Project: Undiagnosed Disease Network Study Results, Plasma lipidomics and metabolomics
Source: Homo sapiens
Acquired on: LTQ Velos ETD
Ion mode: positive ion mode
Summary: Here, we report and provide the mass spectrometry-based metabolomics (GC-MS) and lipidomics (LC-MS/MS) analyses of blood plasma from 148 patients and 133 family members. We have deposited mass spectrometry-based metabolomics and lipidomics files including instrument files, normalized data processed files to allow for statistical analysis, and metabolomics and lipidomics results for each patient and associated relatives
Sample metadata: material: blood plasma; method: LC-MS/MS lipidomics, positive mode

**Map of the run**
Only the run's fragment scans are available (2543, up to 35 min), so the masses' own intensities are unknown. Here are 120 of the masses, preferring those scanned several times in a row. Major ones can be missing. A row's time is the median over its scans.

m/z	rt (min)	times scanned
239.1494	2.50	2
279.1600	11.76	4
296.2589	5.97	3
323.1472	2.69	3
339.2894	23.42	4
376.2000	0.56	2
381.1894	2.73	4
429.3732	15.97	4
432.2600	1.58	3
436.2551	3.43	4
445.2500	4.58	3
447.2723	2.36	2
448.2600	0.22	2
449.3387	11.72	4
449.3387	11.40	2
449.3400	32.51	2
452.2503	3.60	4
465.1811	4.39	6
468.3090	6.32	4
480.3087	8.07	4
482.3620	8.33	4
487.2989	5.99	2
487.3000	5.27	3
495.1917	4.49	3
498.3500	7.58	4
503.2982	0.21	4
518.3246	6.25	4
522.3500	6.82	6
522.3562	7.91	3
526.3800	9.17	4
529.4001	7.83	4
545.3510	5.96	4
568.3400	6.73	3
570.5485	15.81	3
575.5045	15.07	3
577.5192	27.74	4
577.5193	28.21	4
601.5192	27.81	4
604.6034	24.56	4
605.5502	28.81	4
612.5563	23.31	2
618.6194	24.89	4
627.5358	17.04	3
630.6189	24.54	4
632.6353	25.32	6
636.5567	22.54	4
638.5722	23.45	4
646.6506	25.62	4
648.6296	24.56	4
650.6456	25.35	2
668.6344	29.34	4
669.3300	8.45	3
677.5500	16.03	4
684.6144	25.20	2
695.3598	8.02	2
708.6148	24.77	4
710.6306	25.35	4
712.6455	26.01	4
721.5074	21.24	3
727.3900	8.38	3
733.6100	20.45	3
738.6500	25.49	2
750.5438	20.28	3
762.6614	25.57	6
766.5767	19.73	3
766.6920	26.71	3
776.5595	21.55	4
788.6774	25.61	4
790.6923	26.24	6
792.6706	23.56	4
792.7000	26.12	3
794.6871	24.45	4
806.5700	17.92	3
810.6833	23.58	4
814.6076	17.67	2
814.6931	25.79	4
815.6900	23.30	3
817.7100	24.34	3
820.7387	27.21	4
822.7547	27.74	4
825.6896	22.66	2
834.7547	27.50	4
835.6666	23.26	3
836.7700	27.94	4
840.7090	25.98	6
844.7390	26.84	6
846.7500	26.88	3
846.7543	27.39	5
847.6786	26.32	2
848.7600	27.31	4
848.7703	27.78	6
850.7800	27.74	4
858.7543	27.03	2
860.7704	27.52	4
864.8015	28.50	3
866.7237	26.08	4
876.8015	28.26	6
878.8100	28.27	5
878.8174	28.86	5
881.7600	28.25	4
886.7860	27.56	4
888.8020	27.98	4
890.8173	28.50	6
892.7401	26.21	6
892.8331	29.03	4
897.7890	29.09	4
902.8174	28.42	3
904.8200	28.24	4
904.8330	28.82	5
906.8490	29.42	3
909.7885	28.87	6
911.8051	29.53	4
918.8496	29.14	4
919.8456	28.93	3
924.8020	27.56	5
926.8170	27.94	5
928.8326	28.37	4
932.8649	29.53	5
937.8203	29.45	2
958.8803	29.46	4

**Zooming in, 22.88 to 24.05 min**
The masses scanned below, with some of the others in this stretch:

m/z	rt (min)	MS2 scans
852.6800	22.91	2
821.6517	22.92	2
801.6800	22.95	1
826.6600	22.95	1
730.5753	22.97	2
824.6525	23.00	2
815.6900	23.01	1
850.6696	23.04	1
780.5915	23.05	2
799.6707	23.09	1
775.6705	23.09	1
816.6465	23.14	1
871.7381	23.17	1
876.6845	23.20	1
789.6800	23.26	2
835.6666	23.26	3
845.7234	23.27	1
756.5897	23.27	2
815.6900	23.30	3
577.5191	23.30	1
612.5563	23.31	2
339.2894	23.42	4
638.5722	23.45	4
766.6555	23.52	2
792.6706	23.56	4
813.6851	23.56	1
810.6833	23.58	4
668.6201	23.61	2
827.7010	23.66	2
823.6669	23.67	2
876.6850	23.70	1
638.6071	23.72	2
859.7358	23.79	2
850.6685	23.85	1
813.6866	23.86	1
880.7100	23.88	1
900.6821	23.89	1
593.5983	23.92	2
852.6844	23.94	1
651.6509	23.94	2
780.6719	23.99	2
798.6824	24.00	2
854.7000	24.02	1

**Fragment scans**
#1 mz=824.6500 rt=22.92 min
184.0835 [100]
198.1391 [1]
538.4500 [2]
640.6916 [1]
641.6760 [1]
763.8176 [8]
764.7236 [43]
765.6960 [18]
Tentative composition C48H91NO7P+. This scan alone may not settle the call. Much of the strong signal is not assigned to this ion.

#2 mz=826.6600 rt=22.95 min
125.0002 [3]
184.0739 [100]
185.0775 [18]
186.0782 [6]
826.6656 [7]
Probably PC O-40:4, C48H90NO7P, as [M+H]+. The selected precursor is its M+2 isotope peak.

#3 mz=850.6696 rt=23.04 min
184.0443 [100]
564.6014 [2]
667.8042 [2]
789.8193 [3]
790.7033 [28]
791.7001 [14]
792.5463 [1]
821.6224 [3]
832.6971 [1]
Tentative composition C50H93NO7P+.

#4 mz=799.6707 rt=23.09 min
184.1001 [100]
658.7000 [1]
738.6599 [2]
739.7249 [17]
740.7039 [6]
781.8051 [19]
Probably SM 41:2;O2, C46H91N2O6P, as [M+H]+. This scan alone may not settle the call.
Fragment ions: 184.1001 C12H12N2+•

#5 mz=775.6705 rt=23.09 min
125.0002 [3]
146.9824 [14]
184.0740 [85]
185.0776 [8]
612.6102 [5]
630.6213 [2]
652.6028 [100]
Tentatively the lipid SM 39:0;O2 (C44H91N2O6P, [M+H]+).
Fragment ions: 184.0740 C5H15NO4P+ | 612.6102 C42H78NO+

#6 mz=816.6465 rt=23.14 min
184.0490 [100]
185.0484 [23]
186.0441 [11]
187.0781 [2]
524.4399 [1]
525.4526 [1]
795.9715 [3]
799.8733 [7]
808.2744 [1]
Tentative composition C46H91NO8P+. This scan alone may not settle the call.
Fragment ions: 185.0484 C11H7NO2+• | 186.0441 C8H11O3P+•

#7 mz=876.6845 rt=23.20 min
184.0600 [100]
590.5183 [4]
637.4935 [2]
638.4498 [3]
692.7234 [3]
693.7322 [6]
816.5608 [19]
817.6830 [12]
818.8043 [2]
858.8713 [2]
Tentatively the lipid PC O-44:6 (C52H94NO7P, [M+H]+). This scan alone may not settle the call.
Fragment ions: 184.0600 C8H10NO4+ | 817.6830 C51H94O5P+ loss of CHNO2

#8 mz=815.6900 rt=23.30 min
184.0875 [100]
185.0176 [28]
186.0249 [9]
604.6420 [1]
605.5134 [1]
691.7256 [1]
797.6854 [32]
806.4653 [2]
Tentative composition C47H94N2O6P+. The selected precursor is its M+2 isotope peak.

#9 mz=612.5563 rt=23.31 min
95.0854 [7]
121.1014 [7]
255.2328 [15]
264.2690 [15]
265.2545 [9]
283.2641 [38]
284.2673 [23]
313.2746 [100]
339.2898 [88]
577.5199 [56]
DG 16:0_18:1, C37H70O5, [M+NH4]+; diacylglycerol by its class-specific fragments.
Fragment ions: 95.0854 C7H11+ | 121.1014 C9H13+ | 255.2328 C16H31O2+ | 264.2690 C18H34N+ | 283.2641 C18H35O2+ | 313.2746 C19H37O3+ | 339.2898 C21H39O3+ | 577.5199 C37H69O4+ loss of H2O + NH3

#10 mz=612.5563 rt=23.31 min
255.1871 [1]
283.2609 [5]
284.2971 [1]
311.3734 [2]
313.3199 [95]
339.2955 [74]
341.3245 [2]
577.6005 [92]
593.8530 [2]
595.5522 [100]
Ion formula C37H74NO5+; adduct and structure open. This scan alone may not settle the call.

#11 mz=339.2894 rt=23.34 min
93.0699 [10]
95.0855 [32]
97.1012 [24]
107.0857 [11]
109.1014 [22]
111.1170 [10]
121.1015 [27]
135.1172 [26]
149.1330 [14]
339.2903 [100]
Ion formula C21H39O3+; adduct and structure open.
Fragment ions: 93.0699 C7H9+ | 95.0855 C7H11+ | 97.1012 C7H13+ | 107.0857 C8H11+ | 109.1014 C8H13+ | 111.1170 C8H15+ | 121.1015 C9H13+ | 135.1172 C10H15+ | 149.1330 C11H17+ | 339.2903 C21H39O3+ precursor

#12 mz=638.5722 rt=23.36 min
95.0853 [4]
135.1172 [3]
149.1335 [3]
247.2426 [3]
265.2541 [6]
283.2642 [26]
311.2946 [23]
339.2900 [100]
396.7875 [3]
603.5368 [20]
Lipid: DG 18:1_18:1 (C39H72O5, [M+NH4]+).
Fragment ions: 95.0853 C7H11+ | 265.2541 C18H33O+ | 283.2642 C18H35O2+ | 311.2946 C20H39O2+ | 339.2900 C21H39O3+ | 603.5368 C39H71O4+ loss of H2O + NH3

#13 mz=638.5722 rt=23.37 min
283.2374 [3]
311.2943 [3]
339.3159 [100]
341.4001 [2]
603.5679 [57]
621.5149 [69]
Tentative composition C39H76NO5+. This scan alone may not settle the call. Much of the strong signal is not assigned to this ion.

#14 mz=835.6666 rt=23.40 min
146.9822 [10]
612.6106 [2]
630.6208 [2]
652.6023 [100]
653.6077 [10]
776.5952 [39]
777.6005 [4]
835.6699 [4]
[M+Na]+ of SM 42:2;O2, C47H93N2O6P.
Fragment ions: 146.9822 C2H5NaO4P+ | 776.5952 C44H84NNaO6P+ loss of C3H9N | 835.6699 C47H93N2NaO6P+ precursor

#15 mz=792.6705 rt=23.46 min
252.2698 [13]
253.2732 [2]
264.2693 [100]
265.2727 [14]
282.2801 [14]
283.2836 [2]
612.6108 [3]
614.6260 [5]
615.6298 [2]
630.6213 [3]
Probably HexCer 42:2;O2, C48H91NO8, as [M+H-H2O]+.
Fragment ions: 252.2698 C17H34N+ | 264.2693 C18H34N+ | 282.2801 C18H36NO+ | 614.6260 C42H80NO+

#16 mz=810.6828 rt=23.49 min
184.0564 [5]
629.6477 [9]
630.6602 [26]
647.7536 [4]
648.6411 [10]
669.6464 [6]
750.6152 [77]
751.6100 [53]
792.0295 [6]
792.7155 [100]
Tentative composition C48H92NO8+. This scan alone may not settle the call. Much of the strong signal is not assigned to this ion.

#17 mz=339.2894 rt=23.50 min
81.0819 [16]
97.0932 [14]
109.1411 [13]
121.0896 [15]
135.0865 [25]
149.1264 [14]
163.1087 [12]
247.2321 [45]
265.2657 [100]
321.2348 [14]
Ion formula C21H39O3+; adduct and structure open. This scan alone may not settle the call.

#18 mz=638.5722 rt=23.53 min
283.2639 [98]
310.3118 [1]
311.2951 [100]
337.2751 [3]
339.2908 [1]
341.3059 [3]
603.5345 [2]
C39H76NO5+; most likely C39H72O5 as [M+NH4]+. No structure assigned.
Fragment ions: 283.2639 C18H35O2+ | 311.2951 C20H39O2+

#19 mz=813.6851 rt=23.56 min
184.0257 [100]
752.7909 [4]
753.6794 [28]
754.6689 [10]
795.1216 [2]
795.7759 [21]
Tentative composition C47H94N2O6P+. This scan alone may not settle the call.

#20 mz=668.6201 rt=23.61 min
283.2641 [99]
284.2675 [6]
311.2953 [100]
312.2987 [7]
Tentative composition C41H82NO5+.
Fragment ions: 283.2641 C18H35O2+ | 311.2953 C20H39O2+

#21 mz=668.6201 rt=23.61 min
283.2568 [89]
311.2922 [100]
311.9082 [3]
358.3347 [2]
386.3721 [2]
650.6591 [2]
Ion formula C41H82NO5+; adduct and structure open. This scan alone may not settle the call.

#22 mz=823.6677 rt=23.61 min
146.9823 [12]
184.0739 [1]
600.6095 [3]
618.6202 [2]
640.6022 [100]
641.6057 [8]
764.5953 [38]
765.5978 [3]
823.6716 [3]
C46H93N2NaO6P+; most likely C46H93N2O6P as [M+Na]+. No structure assigned. Likely class: Sphingolipids.
Fragment ions: 146.9823 C2H5NaO4P+ | 764.5953 C43H84NNaO6P+ loss of C3H9N | 823.6716 C46H93N2NaO6P+ precursor

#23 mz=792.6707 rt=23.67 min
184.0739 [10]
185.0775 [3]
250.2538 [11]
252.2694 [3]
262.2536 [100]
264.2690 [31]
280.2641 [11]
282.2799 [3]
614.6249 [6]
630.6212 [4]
Tentatively the lipid HexCer 42:2;O2 (C48H91NO8, [M+H-H2O]+).
Fragment ions: 250.2538 C17H32N+ | 262.2536 C18H32N+ | 264.2690 C18H34N+ | 280.2641 C18H34NO+ | 614.6249 C42H80NO+

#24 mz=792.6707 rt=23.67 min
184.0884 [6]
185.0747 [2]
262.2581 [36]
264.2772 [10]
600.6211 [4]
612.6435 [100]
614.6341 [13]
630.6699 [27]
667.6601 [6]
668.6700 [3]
Tentatively the lipid HexCer 42:2;O2 (C48H91NO8, [M+H-H2O]+). This scan alone may not settle the call.
Fragment ions: 612.6435 C43H82N+ | 667.6601 C43H87O4+

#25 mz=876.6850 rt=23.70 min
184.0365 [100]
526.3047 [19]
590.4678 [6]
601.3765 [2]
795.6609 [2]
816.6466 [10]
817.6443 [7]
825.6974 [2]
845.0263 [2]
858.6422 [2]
Probably PC O-44:6, C52H94NO7P, as [M+H]+. This scan alone may not settle the call.
Fragment ions: 184.0365 C4H11NO5P+ | 526.3047 C28H47O7P+•

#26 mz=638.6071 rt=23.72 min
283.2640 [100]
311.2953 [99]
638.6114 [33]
Ion formula C40H80NO4+; adduct and structure open.
Fragment ions: 283.2640 C18H35O2+ | 311.2953 C20H39O2+ | 638.6114 C40H80NO4+ precursor

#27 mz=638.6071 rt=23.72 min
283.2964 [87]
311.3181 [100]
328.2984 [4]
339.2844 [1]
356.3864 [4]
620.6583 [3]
Tentatively the lipid Cer 40:1;O3 (C40H79NO4, [M+H]+). This scan alone may not settle the call.

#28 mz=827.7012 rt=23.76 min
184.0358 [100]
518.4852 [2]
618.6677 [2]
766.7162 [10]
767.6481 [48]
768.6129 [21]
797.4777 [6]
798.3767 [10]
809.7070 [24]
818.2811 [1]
Tentative composition C48H96N2O6P+. This scan alone may not settle the call.

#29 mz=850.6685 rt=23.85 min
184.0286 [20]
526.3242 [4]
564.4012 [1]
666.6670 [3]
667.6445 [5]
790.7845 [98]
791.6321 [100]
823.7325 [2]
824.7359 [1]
Tentative composition C50H93NO7P+. This scan alone may not settle the call.
Fragment ions: 184.0286 C8H9O3P+• | 791.6321 C48H88O6P+ loss of C2H5NO

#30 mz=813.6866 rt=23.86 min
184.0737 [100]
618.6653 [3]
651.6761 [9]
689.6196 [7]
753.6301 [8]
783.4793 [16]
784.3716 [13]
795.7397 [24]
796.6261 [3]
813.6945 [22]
Fragments are those of a sphingomyelin. Mass fits SM 42:2;O2, C47H93N2O6P, as [M+H]+. Only the total of carbons and double bonds is known.
Fragment ions: 184.0737 C5H15NO4P+ | 651.6761 C42H87N2O2+ | 753.6301 C44H86N2O5P+ loss of C3H8O | 813.6945 C47H94N2O6P+ precursor

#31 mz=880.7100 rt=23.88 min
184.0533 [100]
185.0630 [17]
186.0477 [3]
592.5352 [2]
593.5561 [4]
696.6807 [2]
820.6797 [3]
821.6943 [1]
Tentatively the lipid PC O-44:5 (C52H96NO7P, [M+H]+). The selected precursor is its M+2 isotope peak.

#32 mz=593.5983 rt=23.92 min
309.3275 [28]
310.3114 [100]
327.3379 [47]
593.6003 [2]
[M+H]+ of C38H76N2O2; probably CCCCCCCCCCCCCCCCCC(=O)NCCNC(=O)CCCCCCCCCCCCCCCCC or a near isomer. Likely class: Fatty Acyls.
Fragment ions: 309.3275 C20H41N2+ | 310.3114 C20H40NO+ | 327.3379 C20H43N2O+ | 593.6003 C38H77N2O2+ precursor

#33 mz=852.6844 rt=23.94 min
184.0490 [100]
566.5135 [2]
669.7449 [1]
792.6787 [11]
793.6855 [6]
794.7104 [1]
Tentative composition C50H95NO7P+. Likely class: Glycerophospholipids. This scan alone may not settle the call.
Fragment ions: 792.6787 C49H93O5P+• | 793.6855 C49H94O5P+ loss of CHNO2

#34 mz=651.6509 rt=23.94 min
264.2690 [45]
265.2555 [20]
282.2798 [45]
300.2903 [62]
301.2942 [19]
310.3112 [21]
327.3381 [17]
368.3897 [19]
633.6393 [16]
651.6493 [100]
Likely inorganic or metal-containing ion. This scan alone may not settle the call.

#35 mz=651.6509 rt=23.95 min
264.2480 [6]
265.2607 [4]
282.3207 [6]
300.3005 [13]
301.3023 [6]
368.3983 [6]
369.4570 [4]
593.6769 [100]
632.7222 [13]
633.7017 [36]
Likely inorganic or metal-containing ion. This scan alone may not settle the call.

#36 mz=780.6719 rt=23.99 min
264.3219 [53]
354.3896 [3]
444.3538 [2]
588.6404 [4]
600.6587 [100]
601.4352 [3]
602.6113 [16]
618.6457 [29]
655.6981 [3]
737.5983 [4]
C47H90NO7+; most likely C47H91NO8 as [M+H-H2O]+. No structure assigned. This scan alone may not settle the call.

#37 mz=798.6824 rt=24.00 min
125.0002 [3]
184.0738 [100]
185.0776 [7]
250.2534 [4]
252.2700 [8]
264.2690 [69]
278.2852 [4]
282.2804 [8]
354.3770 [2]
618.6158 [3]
The fragments point to hexosylceramide: HexCer 18:1;O2/23:0, C47H91NO8, [M+H]+.
Fragment ions: 250.2534 C17H32N+ | 252.2700 C17H34N+ | 264.2690 C18H34N+ | 282.2804 C18H36NO+

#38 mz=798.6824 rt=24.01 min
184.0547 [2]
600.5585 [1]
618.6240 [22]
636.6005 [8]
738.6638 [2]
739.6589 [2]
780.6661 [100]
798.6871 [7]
Ion formula C47H92NO8+; adduct and structure open.

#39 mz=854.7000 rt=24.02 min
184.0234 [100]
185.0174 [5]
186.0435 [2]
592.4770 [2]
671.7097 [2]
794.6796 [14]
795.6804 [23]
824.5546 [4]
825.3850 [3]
Tentative composition C50H97NO7P+. This scan alone may not settle the call.

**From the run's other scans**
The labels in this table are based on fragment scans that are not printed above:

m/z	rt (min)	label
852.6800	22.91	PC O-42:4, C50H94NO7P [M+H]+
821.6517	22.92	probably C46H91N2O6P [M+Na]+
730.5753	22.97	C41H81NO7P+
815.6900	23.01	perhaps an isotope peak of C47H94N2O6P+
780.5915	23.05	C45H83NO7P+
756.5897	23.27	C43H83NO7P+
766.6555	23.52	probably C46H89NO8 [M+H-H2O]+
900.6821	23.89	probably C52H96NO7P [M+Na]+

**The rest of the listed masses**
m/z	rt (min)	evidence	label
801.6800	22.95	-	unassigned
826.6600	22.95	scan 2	perhaps an isotope peak of C48H91NO7P+
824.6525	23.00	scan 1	tentatively C48H91NO7P+ (the spectrum may be mixed)
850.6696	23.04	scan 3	tentatively C50H93NO7P+
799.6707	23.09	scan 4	likely SM 41:2;O2, C46H91N2O6P [M+H]+
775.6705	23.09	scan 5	tentatively SM 39:0;O2, C44H91N2O6P [M+H]+
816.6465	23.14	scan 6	tentatively C46H91NO8P+
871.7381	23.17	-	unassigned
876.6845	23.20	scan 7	tentatively PC O-44:6, C52H94NO7P [M+H]+
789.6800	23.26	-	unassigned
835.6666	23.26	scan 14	SM 42:2;O2, C47H93N2O6P [M+Na]+
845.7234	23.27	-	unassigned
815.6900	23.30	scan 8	perhaps an isotope peak of C47H94N2O6P+
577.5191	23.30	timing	probably [M+H-H2O]+ of the molecule that gives 612.5563 (DG 16:0_18:1)
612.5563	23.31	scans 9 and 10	DG 16:0_18:1, C37H70O5 [M+NH4]+
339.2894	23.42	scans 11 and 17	C21H39O3+
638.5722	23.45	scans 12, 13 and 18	DG 18:1_18:1, C39H72O5 [M+NH4]+
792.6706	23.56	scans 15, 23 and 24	likely HexCer 42:2;O2, C48H91NO8 [M+H-H2O]+
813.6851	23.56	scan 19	tentatively C47H94N2O6P+
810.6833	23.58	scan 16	tentatively C48H92NO8+ (the spectrum may be mixed)
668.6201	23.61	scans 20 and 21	tentatively C41H82NO5+
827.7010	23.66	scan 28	tentatively C48H96N2O6P+
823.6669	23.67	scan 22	probably C46H93N2O6P [M+Na]+
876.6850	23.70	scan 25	likely PC O-44:6, C52H94NO7P [M+H]+
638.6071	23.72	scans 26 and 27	tentatively Cer 40:1;O3, C40H79NO4 [M+H]+
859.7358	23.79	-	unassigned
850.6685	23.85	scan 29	tentatively C50H93NO7P+
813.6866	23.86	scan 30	SM 42:2;O2, C47H93N2O6P [M+H]+
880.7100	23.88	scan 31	perhaps an isotope peak of C52H97NO7P+
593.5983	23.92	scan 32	likely CCCCCCCCCCCCCCCCCC(=O)NCCNC(=O)CCCCCCCCCCCCCCCCC or an isomer, C38H76N2O2 [M+H]+, usually a lab contaminant
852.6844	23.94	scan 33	tentatively C50H95NO7P+
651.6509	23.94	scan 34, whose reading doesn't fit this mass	unassigned
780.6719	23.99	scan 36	probably C47H91NO8 [M+H-H2O]+
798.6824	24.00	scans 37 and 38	HexCer 18:1;O2/23:0, C47H91NO8 [M+H]+
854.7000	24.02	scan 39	tentatively C50H97NO7P+

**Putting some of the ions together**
- At 23.31 min, 2 masses probably come from one molecule, DG 16:0_18:1 (C37H70O5): 612.5563 [M+NH4]+ and 577.5191 [M+H-H2O]+.